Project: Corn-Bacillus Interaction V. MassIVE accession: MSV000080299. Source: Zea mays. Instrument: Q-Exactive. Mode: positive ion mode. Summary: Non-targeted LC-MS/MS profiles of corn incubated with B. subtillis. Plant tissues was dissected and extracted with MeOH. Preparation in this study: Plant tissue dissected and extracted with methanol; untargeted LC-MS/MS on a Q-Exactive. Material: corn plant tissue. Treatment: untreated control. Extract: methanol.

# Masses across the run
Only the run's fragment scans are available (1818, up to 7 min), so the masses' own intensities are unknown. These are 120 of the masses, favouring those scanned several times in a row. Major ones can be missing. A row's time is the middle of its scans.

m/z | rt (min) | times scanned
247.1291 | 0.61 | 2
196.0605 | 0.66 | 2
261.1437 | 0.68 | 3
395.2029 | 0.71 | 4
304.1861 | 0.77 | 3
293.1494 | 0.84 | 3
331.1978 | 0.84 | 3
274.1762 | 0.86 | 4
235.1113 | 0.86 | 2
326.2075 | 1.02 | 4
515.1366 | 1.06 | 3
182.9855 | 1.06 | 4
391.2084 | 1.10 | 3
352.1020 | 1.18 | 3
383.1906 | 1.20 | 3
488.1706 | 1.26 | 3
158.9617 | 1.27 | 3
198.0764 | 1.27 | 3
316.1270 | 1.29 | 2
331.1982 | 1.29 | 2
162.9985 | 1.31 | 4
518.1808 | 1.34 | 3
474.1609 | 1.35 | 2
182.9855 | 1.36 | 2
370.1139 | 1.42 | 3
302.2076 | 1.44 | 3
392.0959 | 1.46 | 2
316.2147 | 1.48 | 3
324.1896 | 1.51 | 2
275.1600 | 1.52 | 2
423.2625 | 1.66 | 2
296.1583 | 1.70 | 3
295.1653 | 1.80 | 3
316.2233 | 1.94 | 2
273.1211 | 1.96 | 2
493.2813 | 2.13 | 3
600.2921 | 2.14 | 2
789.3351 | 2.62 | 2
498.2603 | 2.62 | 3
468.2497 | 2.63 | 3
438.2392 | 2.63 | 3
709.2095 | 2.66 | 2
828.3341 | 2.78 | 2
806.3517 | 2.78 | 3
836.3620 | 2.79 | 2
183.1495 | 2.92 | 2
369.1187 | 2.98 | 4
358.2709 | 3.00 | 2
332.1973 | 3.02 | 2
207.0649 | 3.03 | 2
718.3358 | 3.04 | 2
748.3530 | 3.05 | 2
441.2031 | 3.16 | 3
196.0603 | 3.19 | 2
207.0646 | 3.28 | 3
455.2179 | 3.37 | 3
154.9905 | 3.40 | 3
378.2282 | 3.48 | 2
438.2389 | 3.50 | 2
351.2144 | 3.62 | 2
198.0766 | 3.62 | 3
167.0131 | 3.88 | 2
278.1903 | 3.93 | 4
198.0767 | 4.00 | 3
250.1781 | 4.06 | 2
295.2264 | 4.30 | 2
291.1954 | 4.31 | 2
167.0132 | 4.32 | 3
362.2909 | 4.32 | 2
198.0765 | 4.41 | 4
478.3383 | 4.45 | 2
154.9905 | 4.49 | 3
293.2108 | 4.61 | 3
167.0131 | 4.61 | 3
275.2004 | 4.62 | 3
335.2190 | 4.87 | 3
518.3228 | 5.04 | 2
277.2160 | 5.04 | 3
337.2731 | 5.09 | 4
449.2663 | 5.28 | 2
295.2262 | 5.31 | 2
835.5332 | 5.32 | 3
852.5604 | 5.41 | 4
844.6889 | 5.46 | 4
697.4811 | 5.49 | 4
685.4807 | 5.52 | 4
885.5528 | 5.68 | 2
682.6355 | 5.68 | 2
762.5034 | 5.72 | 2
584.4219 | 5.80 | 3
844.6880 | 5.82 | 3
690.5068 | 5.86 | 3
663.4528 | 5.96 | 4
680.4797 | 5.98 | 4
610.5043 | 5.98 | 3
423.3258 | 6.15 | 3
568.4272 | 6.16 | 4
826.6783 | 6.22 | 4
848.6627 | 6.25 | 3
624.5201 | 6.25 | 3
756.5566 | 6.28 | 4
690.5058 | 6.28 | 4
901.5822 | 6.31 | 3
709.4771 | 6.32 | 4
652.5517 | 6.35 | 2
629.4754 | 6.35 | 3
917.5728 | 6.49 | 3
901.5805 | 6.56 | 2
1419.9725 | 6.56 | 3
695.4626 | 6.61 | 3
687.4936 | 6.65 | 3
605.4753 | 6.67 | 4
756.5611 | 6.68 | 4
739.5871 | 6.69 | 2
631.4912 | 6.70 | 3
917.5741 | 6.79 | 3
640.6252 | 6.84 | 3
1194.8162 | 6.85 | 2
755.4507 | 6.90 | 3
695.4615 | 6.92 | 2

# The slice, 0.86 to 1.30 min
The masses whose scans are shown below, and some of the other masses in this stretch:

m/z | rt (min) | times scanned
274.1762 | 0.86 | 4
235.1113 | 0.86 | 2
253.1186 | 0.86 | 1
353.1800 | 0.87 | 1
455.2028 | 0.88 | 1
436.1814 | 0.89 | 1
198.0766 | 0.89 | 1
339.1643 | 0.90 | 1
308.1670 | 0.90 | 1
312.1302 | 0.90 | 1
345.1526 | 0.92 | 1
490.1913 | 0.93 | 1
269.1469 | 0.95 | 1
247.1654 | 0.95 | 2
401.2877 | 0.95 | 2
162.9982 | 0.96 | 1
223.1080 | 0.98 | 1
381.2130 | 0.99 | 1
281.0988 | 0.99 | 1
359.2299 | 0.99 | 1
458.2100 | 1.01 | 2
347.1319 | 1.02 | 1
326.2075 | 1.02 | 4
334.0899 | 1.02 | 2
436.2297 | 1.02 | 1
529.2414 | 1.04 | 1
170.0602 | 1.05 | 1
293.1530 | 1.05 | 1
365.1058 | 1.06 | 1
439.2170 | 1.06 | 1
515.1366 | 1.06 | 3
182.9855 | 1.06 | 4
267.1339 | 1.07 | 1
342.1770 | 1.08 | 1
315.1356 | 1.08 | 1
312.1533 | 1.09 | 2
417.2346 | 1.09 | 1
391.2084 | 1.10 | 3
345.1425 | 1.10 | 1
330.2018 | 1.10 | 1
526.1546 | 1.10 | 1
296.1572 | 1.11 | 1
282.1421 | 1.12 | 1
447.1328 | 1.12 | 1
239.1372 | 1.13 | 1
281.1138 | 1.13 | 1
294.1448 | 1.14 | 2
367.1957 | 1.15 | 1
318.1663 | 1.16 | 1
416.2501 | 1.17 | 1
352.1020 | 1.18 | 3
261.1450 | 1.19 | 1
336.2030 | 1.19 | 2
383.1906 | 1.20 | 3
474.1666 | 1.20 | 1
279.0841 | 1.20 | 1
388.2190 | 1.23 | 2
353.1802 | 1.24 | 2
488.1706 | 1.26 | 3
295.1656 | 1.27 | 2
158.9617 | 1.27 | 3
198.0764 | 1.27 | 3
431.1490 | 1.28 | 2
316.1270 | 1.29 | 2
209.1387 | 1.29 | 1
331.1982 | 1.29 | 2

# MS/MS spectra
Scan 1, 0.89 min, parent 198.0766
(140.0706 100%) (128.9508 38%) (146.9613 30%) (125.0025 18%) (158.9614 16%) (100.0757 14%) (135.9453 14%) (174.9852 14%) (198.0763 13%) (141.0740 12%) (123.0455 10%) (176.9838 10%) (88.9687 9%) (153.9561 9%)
Tentative composition C9H12NO4+. This scan alone may not settle the call. Some main peaks are unassigned, so the spectrum may be mixed.

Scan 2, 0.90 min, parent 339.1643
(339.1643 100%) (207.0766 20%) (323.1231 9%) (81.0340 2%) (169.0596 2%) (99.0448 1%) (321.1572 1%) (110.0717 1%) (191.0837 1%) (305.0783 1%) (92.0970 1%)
Small ions: 99.0448 C5H7O2+, 81.0340 C5H5O+.

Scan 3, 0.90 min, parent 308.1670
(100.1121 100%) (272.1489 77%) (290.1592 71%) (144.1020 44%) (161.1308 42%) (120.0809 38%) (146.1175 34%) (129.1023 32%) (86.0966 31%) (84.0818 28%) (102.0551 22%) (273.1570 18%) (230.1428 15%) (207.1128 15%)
Small ions: 120.0809 C8H10N+, 102.0551 C4H8NO2+, 100.1121 C6H14N+, 86.0966 C5H12N+, 84.0818 C5H10N+. Often a marker: 120.0809 (phenylalanine immonium), 86.0966 (leucine or isoleucine immonium), 84.0818 (lysine or pipecolate immonium); isomers are possible.

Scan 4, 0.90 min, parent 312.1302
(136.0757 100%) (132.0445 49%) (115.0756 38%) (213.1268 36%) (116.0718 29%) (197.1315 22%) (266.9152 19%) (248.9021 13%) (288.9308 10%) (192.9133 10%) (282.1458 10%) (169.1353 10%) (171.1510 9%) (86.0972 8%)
Tentative composition C11H22NO9+. This spectrum alone may not be enough to confirm it.
Peak formulas, by exact mass:
- m/z 115.0756 C6H11O2+ (C5H11NO7 lost)

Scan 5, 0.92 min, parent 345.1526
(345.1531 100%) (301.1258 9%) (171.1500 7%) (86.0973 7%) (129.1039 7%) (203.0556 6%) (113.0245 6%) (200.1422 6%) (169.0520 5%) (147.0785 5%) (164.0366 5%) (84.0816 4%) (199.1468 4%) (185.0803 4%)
Small ions: 171.1500 C9H19N2O+, 113.0245 C5H5O3+, 86.0973 C5H12N+, 84.0816 C5H10N+. Often a marker: 86.0973 (leucine or isoleucine immonium), 84.0816 (lysine or pipecolate immonium); isomers are possible.

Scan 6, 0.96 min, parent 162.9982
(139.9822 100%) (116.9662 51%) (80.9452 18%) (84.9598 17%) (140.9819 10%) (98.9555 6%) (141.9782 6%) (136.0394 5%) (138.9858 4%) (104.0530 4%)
Likely inorganic or metal-containing ion.

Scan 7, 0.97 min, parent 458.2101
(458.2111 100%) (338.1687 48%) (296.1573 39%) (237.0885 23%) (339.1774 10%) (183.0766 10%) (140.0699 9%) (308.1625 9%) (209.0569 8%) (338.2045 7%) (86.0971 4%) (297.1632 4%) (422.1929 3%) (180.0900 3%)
Tentative composition C18H33N3NaO9+. Another ion of the same compound would help confirm this.
Peak formulas, by exact mass:
- m/z 458.2111 C18H33N3NaO9+ (precursor)
- m/z 338.2045 C15H29N3NaO4+ (C3H4O5 lost)
- m/z 296.1573 C12H23N3NaO4+ (C6H10O5 lost)
- m/z 183.0766 C8H11N2O3+
- m/z 140.0699 C7H10NO2+
- m/z 86.0971 C5H12N+

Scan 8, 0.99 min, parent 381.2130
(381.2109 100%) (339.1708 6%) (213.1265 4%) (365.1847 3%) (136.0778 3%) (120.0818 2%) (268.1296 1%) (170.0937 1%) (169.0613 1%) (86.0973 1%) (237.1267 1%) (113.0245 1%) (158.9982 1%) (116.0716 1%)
Small ions: 120.0818 C8H10N+, 116.0716 C5H10NO2+, 113.0245 C5H5O3+, 86.0973 C5H12N+. Often a marker: 120.0818 (phenylalanine immonium), 86.0973 (leucine or isoleucine immonium); isomers are possible.

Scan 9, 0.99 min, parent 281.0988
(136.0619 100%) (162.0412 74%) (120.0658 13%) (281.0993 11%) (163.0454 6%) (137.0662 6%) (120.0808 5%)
Tentatively 3-hydroxy-2-(7H-purin-6-ylcarbamoylamino)butanoic acid, CC(O)C(NC(=O)Nc1ncnc2nc[nH]c12)C(=O)O (C10H12N6O4, [M+H]+).
Chance of each structure for C10H12N6O4 [M+H]+:
- 65% 3-hydroxy-2-(7H-purin-6-ylcarbamoylamino)butanoic acid, CC(O)C(NC(=O)Nc1ncnc2nc[nH]c12)C(=O)O
- 35% none of these
Peak formulas, by exact mass:
- m/z 281.0993 C10H13N6O4+ (precursor)
- m/z 162.0412 C6H4N5O+ (C4H9NO3 lost)
- m/z 136.0619 C5H6N5+ (C5H7NO4 lost)
- m/z 120.0658 C4H10NO3+ (C6H3N5O lost)

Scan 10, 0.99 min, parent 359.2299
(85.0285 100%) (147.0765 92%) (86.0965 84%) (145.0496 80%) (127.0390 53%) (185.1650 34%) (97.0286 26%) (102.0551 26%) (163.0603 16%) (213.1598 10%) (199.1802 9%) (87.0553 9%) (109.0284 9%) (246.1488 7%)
Tentative composition C16H31N4O5+. This spectrum alone may not be enough to confirm it.
Peak formulas, by exact mass:
- m/z 246.1488 C15H20NO2+
- m/z 213.1598 C11H21N2O2+ (C5H10N2O3 lost)
- m/z 199.1802 C11H23N2O+ (C5H8N2O4 lost)
- m/z 185.1650 C10H21N2O+ (C6H10N2O4 lost)
- m/z 147.0765 C5H11N2O3+
- m/z 145.0496 C6H9O4+
- m/z 127.0390 C6H7O3+
- m/z 109.0284 C6H5O2+
- m/z 102.0551 C4H8NO2+
- m/z 97.0286 C5H5O2+
- m/z 87.0553 C3H7N2O+
- m/z 86.0965 C5H12N+
- m/z 85.0285 C4H5O2+

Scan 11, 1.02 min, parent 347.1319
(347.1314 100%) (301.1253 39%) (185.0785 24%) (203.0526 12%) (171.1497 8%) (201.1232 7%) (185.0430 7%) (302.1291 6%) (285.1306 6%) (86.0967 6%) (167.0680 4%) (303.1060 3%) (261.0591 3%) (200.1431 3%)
Neutral losses: CH2O2 to 301.1253, C6H10O5 to 185.0785, C6H12O6 to 167.0680. Small ions: 86.0967 C5H12N+.

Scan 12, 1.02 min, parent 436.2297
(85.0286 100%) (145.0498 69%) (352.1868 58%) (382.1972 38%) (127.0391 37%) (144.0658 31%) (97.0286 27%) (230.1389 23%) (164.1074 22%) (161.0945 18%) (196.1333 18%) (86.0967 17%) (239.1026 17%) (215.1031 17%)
Likely formula C18H33N3O9 ([M+H]+, ion C18H34N3O9+). This scan alone may not settle the call.
Peak formulas, by exact mass:
- m/z 382.1972 C18H28N3O6+ (3 H2O lost)
- m/z 352.1868 C17H26N3O5+
- m/z 239.1026 C11H15N2O4+
- m/z 230.1389 C11H20NO4+
- m/z 215.1031 C9H15N2O4+
- m/z 196.1333 C11H18NO2+
- m/z 164.1074 C10H14NO+
- m/z 161.0945 C9H11N3+•
- m/z 145.0498 C6H9O4+
- m/z 144.0658 C6H10NO3+
- m/z 127.0391 C6H7O3+
- m/z 97.0286 C5H5O2+
- m/z 86.0967 C5H12N+
- m/z 85.0286 C4H5O2+

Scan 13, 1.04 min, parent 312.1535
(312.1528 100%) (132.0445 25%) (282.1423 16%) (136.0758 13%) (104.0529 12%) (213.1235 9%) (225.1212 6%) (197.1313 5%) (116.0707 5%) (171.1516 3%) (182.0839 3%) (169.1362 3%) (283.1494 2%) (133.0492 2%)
Tentative composition C12H23N3NaO5+.
Peak formulas, by exact mass:
- m/z 312.1528 C12H23N3NaO5+ (precursor)
- m/z 282.1423 C11H21N3NaO4+ (CH2O lost)
- m/z 225.1212 C9H18N2NaO3+ (C3H5NO2 lost)
- m/z 213.1235 C10H17N2O3+ (C2H6NNaO2 lost)
- m/z 136.0758 C8H10NO+
- m/z 132.0445 C8H6NO+
- m/z 116.0707 C5H10NO2+ (C7H13N2NaO3 lost)

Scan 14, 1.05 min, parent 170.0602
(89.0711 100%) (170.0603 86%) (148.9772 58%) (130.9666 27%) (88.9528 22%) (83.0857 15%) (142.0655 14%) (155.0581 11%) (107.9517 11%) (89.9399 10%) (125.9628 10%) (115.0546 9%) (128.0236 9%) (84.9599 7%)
Tentative composition C11H8NO+. Another ion of the same compound would help confirm this. Some main peaks are unassigned, so the spectrum may be mixed.

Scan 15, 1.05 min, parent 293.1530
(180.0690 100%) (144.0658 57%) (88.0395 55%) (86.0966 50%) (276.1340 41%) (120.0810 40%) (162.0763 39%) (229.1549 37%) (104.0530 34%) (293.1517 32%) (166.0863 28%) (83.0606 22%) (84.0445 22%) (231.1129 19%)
Likely formula C12H24N2O4S ([M+H]+, ion C12H25N2O4S+). Likely class: Carboxylic acids and derivatives. This scan alone may not settle the call.
Peak formulas, by exact mass:
- m/z 293.1517 C12H25N2O4S+ (precursor)
- m/z 229.1549 C11H21N2O3+ (CH4OS lost)
- m/z 180.0690 C6H14NO3S+ (C6H11NO lost)
- m/z 166.0863 C9H12NO2+
- m/z 162.0763 C6H12NO4+ (C6H13NS lost)
- m/z 144.0658 C6H10NO3+ (C6H15NOS lost)
- m/z 120.0810 C8H10N+
- m/z 104.0530 C4H10NS+ (C8H15NO4 lost)
- m/z 88.0395 C3H6NO2+
- m/z 86.0966 C5H12N+
- m/z 84.0445 C4H6NO+
- m/z 83.0606 C4H7N2+

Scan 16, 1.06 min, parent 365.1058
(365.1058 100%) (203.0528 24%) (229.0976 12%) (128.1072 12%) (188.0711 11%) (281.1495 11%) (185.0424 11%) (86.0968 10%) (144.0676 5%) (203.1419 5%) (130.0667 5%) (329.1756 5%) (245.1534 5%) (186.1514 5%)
Likely calcium adduct ion: CaC12H25N2O6S+.

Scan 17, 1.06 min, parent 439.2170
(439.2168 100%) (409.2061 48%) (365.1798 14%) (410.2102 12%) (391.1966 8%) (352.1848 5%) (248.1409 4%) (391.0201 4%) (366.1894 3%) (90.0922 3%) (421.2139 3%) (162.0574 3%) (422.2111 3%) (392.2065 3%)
Neutral losses: CH2O to 409.2061. Small ions: 90.0922 C4H12NO+.

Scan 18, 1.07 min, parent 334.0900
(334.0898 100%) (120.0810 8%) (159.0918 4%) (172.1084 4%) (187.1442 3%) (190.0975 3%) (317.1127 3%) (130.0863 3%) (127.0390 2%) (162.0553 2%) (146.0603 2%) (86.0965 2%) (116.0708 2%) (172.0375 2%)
Neutral losses: C6H10O5 to 172.0375. Small ions: 120.0810 C8H10N+, 116.0708 C5H10NO2+, 86.0965 C5H12N+. Often a marker: 120.0810 (phenylalanine immonium), 86.0965 (leucine or isoleucine immonium); isomers are possible.

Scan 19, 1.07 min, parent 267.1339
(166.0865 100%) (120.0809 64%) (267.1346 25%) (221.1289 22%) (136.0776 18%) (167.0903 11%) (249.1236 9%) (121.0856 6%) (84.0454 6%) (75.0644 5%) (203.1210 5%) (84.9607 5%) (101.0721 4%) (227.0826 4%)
[M+H]+ of C13H18N2O4; probably H-Thr-Phe-OH, CC(O)C(N)C(=O)NC(Cc1ccccc1)C(=O)O or a near isomer.
Peak formulas, by exact mass:
- m/z 267.1346 C13H19N2O4+ (precursor)
- m/z 249.1236 C13H17N2O3+ (H2O lost)
- m/z 221.1289 C12H17N2O2+ (CH2O2 lost)
- m/z 166.0865 C9H12NO2+ (C4H7NO2 lost)
- m/z 120.0809 C8H10N+ (C5H9NO4 lost)
- m/z 101.0721 C4H9N2O+ (C9H10O3 lost)
- m/z 84.0454 C4H6NO+ (C9H13NO3 lost)

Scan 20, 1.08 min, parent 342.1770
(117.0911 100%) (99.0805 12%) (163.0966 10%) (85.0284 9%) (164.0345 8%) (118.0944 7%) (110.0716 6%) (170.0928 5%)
Likely formula C13H24O9 ([M+NH4]+, ion C13H28NO9+). This scan alone may not settle the call.
Peak formulas, by exact mass:
- m/z 164.0345 C8H6NO3+
- m/z 163.0966 C7H15O4+ (C6H13NO5 lost)
- m/z 117.0911 C6H13O2+
- m/z 99.0805 C6H11O+
- m/z 85.0284 C4H5O2+

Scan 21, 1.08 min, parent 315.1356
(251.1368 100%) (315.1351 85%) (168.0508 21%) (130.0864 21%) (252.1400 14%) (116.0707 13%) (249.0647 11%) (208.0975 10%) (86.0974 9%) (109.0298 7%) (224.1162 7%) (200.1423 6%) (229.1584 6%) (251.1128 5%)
Elutes with scan 15, and together they fit one molecule, C12H24N2O4S, as [M+H]+ there and [M+Na]+ here. So this ion is probably C12H24N2NaO4S+.
Peak formulas, by exact mass:
- m/z 315.1351 C12H24N2NaO4S+ (precursor)
- m/z 251.1368 C11H20N2NaO3+ (CH4OS lost)
- m/z 130.0864 C6H12NO2+ (C6H12NNaO2S lost)
- m/z 116.0707 C5H10NO2+ (C7H14NNaO2S lost)
- m/z 86.0974 C5H12N+

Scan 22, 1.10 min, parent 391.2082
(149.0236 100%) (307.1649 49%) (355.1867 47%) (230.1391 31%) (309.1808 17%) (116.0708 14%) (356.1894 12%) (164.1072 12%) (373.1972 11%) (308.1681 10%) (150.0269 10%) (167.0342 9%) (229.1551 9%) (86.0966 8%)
Neutral losses: H2O to 373.1972, 2 H2O to 355.1867. Small ions: 116.0708 C5H10NO2+, 86.0966 C5H12N+.

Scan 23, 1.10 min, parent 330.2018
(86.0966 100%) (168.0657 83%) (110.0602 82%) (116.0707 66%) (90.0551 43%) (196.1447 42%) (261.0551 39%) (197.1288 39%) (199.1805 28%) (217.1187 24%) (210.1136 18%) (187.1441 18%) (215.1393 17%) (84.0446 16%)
Tentative composition C15H28N3O5+.
Chance of each structure for C15H27N3O5 [M+H]+:
- 19% Ile-Thr-Pro, CCC(C)C(N)C(=O)NC(C(=O)N1CCCC1C(=O)O)C(C)O
- 10% Leu-Thr-Pro, CC(C)CC(N)C(=O)NC(C(=O)N1CCCC1C(=O)O)C(C)O
- 8% Thr-Ile-Pro, CCC(C)C(NC(=O)C(N)C(C)O)C(=O)N1CCCC1C(=O)O
- 4% Thr-Leu-Pro, CC(C)CC(NC(=O)C(N)C(C)O)C(=O)N1CCCC1C(=O)O
- 59% none of these
Peak formulas, by exact mass:
- m/z 217.1187 C9H17N2O4+ (C6H11NO lost)
- m/z 215.1393 C10H19N2O3+ (C5H9NO2 lost)
- m/z 210.1136 C11H16NO3+ (C4H12N2O2 lost)
- m/z 199.1805 C11H23N2O+ (C4H5NO4 lost)
- m/z 197.1288 C10H17N2O2+ (C5H11NO3 lost)
- m/z 196.1447 C10H18N3O+ (C5H10O4 lost)
- m/z 187.1441 C9H19N2O2+ (C6H9NO3 lost)
- m/z 168.0657 C8H10NO3+ (C7H18N2O2 lost)
- m/z 116.0707 C5H10NO2+
- m/z 110.0602 C6H8NO+
- m/z 90.0551 C3H8NO2+
- m/z 86.0966 C5H12N+
- m/z 84.0446 C4H6NO+

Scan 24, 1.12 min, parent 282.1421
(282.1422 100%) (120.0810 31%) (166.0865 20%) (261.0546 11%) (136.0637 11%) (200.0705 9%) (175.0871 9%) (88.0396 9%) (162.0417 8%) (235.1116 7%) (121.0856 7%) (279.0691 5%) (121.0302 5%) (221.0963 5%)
Small ions: 88.0396 C3H6NO2+.

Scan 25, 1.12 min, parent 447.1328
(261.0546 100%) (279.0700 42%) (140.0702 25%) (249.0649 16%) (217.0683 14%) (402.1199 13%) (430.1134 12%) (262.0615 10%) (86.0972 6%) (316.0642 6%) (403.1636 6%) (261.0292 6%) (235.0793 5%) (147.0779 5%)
Candidate ion formulas, none certain: C20H23N4O6S+ 0.12. Small ions: 86.0972 C5H12N+.

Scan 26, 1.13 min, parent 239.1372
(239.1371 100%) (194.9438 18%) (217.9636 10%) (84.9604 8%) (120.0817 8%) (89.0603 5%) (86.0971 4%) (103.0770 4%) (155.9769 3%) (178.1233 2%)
Ion formula C10H20N2NaO3+; adduct and structure open. Another ion of the same compound would help confirm this.

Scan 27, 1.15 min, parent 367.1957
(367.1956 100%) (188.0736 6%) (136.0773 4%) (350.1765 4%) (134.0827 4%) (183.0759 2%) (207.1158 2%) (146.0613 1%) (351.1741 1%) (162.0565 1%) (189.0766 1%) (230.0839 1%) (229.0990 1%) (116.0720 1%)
Tentative composition C15H28N4NaO5+. Another ion of the same compound would help confirm this.

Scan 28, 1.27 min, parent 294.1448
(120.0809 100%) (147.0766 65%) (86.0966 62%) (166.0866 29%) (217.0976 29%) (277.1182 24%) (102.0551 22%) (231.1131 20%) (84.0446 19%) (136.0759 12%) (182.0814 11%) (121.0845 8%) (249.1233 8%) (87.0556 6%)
[M+H]+ of C14H19N3O4; probably Phe-Gln, NC(=O)CCC(NC(=O)C(N)Cc1ccccc1)C(=O)O or a near isomer. Likely class: Carboxylic acids and derivatives.
Peak formulas, by exact mass:
- m/z 277.1182 C14H17N2O4+ (NH3 lost)
- m/z 249.1233 C13H17N2O3+ (CH3NO lost)
- m/z 231.1131 C13H15N2O2+ (CH5NO2 lost)
- m/z 217.0976 C12H13N2O2+ (C2H7NO2 lost)
- m/z 182.0814 C9H12NO3+ (C5H8N2O lost)
- m/z 166.0866 C9H12NO2+ (C5H8N2O2 lost)
- m/z 147.0766 C5H11N2O3+ (C9H9NO lost)
- m/z 136.0759 C8H10NO+ (C6H10N2O3 lost)
- m/z 120.0809 C8H10N+ (C6H10N2O4 lost)
- m/z 102.0551 C4H8NO2+ (C10H12N2O2 lost)
- m/z 87.0556 C3H7N2O+
- m/z 86.0966 C5H12N+
- m/z 84.0446 C4H6NO+

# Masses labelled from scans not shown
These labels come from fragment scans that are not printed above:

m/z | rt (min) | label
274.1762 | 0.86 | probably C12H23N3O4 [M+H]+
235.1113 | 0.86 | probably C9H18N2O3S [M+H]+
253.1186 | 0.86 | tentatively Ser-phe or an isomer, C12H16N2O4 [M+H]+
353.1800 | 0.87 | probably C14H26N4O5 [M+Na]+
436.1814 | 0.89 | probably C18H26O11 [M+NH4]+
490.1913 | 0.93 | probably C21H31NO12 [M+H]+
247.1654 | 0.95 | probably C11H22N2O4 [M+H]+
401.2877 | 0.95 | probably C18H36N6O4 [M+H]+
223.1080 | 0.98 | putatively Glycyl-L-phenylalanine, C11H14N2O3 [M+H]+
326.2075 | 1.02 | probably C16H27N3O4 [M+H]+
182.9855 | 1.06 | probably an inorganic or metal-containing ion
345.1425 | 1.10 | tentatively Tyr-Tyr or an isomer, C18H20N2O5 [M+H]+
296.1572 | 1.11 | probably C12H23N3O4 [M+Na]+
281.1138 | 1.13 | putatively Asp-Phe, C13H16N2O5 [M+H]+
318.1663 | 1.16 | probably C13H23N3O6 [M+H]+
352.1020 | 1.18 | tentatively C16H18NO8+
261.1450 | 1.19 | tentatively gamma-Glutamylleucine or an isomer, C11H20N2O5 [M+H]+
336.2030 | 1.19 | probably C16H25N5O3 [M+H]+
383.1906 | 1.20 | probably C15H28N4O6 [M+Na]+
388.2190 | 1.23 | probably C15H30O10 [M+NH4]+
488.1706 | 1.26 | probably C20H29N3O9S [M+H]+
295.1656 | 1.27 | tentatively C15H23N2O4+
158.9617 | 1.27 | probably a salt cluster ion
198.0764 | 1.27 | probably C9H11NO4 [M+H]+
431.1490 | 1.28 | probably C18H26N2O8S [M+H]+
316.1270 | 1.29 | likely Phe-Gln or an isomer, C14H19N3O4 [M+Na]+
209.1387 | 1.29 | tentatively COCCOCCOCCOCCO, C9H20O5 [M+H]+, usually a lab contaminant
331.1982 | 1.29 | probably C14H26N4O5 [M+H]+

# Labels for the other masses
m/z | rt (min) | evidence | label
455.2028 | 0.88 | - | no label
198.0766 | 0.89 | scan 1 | tentatively C9H12NO4+ (the spectrum may be mixed)
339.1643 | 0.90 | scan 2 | no label
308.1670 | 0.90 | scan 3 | no label
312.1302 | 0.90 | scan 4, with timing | tentatively C11H22NO9+, though it may just be [M+K]+ of the molecule that gives 274.1762 (C12H23N3O4)
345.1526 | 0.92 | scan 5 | no label
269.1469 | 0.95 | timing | probably [M+Na]+ of the molecule that gives 247.1654 (C11H22N2O4)
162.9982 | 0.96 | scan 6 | probably an inorganic or metal-containing ion
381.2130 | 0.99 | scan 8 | no label
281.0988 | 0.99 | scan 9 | tentatively 3-hydroxy-2-(7H-purin-6-ylcarbamoylamino)butanoic acid, C10H12N6O4 [M+H]+
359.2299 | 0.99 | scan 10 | tentatively C16H31N4O5+
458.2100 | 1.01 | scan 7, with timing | probably [M+Na]+ of the molecule that gives 436.2297 (C18H33N3O9)
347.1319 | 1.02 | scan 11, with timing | probably [M+Na]+ of the molecule that gives 342.1770 (C13H24O9)
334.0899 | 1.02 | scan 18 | no label
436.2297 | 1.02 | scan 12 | probably C18H33N3O9 [M+H]+
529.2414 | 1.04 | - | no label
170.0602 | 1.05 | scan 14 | tentatively C11H8NO+ (the spectrum may be mixed)
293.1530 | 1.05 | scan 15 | probably C12H24N2O4S [M+H]+
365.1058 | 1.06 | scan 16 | probably a calcium adduct ion
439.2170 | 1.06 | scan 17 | no label
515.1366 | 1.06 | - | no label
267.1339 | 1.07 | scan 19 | likely H-Thr-Phe-OH or an isomer, C13H18N2O4 [M+H]+
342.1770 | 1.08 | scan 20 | probably C13H24O9 [M+NH4]+
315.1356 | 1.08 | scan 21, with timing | probably [M+Na]+ of the molecule that gives 293.1530 (C12H24N2O4S)
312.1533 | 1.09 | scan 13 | tentatively C12H23N3NaO5+
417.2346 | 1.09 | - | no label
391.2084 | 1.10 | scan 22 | no label
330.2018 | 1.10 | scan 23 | tentatively C15H28N3O5+
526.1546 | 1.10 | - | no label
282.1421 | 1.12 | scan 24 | no label
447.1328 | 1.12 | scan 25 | no label
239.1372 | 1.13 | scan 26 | probably C10H20N2NaO3+
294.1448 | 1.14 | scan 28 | likely Phe-Gln or an isomer, C14H19N3O4 [M+H]+
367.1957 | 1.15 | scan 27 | tentatively C15H28N4NaO5+
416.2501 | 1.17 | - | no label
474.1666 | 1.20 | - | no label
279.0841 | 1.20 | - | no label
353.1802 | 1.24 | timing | probably [M+Na]+ of the molecule that gives 331.1982 (C14H26N4O5)

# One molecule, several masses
- At 0.95 min, 2 masses probably come from one molecule, C11H22N2O4: 247.1654 [M+H]+ and 269.1469 [M+Na]+.
- At 1.02 min, 2 masses probably come from one molecule, C18H33N3O9: 436.2297 [M+H]+ and 458.2100 [M+Na]+.
- At 1.05 min, 2 masses probably come from one molecule, C12H24N2O4S: 293.1530 [M+H]+ and 315.1356 [M+Na]+.
- At 1.08 min, 2 masses probably come from one molecule, C13H24O9: 342.1770 [M+NH4]+ and 347.1319 [M+Na]+.
- At 1.29 min, 2 masses probably come from one molecule, C14H26N4O5: 331.1982 [M+H]+ and 353.1802 [M+Na]+.